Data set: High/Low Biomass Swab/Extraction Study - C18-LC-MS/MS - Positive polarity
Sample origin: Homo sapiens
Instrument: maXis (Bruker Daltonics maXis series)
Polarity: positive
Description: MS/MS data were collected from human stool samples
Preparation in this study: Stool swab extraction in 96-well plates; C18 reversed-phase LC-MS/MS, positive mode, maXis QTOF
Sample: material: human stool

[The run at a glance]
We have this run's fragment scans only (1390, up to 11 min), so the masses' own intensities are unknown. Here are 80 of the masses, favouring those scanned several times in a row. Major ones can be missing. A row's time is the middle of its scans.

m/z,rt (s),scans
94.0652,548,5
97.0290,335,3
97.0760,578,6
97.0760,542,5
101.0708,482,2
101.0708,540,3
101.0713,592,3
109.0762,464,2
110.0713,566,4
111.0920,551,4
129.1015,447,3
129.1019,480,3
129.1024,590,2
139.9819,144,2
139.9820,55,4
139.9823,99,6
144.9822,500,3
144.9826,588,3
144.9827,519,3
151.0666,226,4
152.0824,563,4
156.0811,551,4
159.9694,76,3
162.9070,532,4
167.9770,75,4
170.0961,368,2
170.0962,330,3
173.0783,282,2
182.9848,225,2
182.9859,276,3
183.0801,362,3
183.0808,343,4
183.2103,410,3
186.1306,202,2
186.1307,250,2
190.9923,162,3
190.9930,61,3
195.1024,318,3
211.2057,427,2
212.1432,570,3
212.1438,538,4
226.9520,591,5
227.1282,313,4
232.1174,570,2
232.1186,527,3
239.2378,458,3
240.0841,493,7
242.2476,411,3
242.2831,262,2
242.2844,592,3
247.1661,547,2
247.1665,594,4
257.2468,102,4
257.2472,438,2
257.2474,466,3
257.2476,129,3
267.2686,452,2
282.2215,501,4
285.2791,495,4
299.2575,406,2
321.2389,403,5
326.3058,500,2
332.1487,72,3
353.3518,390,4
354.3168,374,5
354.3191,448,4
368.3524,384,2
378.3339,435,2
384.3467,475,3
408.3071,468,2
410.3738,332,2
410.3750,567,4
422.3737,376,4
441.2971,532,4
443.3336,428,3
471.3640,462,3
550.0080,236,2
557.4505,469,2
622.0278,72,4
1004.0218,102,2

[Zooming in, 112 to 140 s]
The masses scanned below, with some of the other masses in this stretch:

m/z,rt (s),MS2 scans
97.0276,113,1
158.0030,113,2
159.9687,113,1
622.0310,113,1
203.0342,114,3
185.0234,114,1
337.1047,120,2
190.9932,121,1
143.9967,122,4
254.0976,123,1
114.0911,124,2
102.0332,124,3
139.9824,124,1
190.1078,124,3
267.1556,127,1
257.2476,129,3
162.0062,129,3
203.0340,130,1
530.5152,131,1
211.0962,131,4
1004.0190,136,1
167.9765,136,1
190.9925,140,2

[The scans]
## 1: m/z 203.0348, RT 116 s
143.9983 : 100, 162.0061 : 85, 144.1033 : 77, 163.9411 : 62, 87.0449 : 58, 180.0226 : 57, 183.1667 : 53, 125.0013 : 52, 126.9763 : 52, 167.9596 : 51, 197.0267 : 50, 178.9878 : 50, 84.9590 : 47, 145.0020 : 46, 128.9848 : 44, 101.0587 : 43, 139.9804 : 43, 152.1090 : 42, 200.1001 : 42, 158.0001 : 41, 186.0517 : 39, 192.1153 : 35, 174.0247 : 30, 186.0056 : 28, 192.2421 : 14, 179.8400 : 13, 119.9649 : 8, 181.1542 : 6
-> Unassigned.

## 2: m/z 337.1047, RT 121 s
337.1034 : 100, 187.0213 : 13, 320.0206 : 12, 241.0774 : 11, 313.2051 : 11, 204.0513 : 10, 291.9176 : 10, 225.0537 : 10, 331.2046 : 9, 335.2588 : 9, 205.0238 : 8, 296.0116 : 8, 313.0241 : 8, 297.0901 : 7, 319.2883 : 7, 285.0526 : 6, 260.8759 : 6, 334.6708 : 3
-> Tentative composition C18H18NaO5+. This ion alone may not settle the call.

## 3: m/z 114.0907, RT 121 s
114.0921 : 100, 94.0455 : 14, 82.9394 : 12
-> Tentative composition C6H12NO+. A better scan would help confirm this.

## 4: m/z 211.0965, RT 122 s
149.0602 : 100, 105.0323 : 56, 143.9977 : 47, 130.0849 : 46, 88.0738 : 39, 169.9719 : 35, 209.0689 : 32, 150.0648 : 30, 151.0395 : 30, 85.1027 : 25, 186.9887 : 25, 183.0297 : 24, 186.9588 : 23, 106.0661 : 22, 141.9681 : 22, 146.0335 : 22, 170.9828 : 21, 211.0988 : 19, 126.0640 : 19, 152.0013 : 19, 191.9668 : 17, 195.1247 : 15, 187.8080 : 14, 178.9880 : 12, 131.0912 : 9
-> Tentative composition C11H15O4+. Some main peaks are unassigned, so the spectrum may be mixed.

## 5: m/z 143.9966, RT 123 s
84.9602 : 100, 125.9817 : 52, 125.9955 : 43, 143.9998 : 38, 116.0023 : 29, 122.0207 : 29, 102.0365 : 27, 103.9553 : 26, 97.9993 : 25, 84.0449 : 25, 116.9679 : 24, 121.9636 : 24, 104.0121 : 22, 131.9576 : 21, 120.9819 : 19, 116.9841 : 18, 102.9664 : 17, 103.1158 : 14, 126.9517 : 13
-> Likely inorganic or metal-containing ion. A better scan would help confirm this.

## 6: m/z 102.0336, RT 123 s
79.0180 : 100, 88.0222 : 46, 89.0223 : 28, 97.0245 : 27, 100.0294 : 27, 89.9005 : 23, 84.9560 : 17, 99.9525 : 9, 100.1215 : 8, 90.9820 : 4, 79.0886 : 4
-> No confident match or formula.

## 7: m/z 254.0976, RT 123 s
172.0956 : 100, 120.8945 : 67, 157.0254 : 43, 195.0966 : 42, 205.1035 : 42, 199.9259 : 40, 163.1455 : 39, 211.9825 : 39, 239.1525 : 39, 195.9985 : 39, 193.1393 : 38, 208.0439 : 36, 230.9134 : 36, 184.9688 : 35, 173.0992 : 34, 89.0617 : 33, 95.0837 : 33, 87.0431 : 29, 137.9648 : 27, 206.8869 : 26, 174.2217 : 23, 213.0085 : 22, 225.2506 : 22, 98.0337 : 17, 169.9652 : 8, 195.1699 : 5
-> Low-mass fragments fit 87.0431 C4H7O2+.

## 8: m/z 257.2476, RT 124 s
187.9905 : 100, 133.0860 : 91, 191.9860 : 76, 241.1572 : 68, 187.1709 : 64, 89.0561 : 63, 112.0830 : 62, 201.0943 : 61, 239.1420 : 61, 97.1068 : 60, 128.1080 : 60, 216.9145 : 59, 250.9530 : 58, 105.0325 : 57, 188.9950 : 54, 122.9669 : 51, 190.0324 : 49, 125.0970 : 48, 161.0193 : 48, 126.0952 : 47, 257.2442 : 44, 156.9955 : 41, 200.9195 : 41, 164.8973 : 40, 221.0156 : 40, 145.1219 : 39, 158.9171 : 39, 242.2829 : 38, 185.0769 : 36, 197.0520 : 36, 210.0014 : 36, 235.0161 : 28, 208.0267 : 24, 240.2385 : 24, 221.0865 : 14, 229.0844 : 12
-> Tentative composition C16H33O2+. A better scan would help confirm this. Some main peaks are unassigned, so the spectrum may be mixed.

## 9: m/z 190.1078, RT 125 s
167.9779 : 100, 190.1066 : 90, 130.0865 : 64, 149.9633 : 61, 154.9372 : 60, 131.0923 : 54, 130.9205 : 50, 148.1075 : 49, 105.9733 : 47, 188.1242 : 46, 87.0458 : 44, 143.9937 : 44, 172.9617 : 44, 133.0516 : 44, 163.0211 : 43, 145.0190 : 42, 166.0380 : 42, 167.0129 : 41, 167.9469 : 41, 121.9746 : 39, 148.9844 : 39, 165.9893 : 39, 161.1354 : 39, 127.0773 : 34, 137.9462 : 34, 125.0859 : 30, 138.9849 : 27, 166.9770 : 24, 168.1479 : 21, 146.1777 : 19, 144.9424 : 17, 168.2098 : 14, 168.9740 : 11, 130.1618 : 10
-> Tentative composition C8H16NO4+. Some main peaks are unassigned, so the spectrum may be mixed.

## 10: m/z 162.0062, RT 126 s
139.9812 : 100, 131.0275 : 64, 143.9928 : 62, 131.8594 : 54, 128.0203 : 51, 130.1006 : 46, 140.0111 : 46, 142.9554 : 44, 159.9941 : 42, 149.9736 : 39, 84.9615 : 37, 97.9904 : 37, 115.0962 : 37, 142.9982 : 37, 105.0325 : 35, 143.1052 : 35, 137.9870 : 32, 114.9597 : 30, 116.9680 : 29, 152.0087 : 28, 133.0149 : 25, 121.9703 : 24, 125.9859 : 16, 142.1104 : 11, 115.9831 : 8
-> Precursor loses 2 H2O to 125.9859, CH2O2 + H2O to 97.9904.

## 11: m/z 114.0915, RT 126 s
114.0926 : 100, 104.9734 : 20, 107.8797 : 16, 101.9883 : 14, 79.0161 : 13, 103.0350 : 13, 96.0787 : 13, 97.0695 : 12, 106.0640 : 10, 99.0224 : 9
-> Composition C6H12NO+; not identified further.

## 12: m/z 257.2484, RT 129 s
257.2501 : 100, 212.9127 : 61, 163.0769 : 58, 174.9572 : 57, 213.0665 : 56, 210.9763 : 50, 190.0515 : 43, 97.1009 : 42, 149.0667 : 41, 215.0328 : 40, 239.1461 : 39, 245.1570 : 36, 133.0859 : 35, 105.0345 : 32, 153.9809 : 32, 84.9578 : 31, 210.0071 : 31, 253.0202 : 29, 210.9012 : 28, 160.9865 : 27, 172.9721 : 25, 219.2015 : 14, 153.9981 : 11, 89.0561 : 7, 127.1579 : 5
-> Tentative composition C16H33O2+. A better scan would help confirm this. Some main peaks are unassigned, so the spectrum may be mixed.

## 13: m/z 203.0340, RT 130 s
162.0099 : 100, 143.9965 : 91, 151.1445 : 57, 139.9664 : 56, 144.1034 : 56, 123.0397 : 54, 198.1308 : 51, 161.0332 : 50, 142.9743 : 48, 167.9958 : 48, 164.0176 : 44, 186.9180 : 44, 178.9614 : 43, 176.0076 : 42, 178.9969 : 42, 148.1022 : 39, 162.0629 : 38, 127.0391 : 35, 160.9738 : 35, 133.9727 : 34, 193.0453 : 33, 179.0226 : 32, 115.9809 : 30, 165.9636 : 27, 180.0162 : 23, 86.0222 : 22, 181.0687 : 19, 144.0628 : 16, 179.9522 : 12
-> Precursor loses H2O + NH3 to 167.9958.

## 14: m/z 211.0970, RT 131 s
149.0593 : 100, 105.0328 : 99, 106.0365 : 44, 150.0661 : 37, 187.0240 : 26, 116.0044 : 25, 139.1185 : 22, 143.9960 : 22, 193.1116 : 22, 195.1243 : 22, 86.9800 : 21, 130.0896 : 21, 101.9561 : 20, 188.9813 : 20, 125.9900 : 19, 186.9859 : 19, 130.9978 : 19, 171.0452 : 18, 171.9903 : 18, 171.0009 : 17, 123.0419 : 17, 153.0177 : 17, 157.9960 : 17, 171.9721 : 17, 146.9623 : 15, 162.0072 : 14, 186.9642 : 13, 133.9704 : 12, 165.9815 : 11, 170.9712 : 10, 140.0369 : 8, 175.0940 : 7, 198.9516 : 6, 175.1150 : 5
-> Tentative composition C11H15O4+. Some main peaks are unassigned, so the spectrum may be mixed.

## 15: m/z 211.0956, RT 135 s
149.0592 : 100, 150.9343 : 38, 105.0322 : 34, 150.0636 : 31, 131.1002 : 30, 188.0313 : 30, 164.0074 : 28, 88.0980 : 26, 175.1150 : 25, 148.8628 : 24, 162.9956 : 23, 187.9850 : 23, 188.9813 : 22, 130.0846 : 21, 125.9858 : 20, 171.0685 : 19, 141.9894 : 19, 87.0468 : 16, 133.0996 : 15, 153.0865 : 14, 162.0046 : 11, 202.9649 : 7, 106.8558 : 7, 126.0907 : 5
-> Composition C11H15O4+; not identified further. A better scan would help confirm this. Some main peaks are unassigned, so the spectrum may be mixed.

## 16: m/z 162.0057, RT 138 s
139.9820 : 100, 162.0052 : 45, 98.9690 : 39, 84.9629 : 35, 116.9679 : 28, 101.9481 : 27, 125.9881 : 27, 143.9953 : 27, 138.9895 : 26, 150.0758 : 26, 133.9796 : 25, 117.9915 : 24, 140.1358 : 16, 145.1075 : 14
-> Precursor loses H2O to 143.9953.

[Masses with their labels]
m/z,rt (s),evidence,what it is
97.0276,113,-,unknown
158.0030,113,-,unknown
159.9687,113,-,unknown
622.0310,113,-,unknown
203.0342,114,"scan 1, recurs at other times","unknown (perhaps background, or a peak's tail)"
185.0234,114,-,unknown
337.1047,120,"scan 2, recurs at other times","tentatively C18H18NaO5+ (perhaps background, or a peak's tail)"
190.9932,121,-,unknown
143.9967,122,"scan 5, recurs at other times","probably an inorganic or metal-containing ion (perhaps background, or a peak's tail)"
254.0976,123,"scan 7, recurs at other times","unknown (perhaps background, or a peak's tail)"
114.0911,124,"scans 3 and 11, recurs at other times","tentatively C6H12NO+ (perhaps background, or a peak's tail)"
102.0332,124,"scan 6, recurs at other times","unknown (perhaps background, or a peak's tail)"
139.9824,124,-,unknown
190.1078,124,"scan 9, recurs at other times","tentatively C8H16NO4+ (the spectrum may be mixed) (perhaps background, or a peak's tail)"
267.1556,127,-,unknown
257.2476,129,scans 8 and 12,tentatively C16H33O2+ (the spectrum may be mixed)
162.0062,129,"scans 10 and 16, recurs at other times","unknown (perhaps background, or a peak's tail)"
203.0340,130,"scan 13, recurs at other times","unknown (perhaps background, or a peak's tail)"
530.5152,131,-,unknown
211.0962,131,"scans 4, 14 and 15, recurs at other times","tentatively C11H15O4+ (the spectrum may be mixed) (perhaps background, or a peak's tail)"
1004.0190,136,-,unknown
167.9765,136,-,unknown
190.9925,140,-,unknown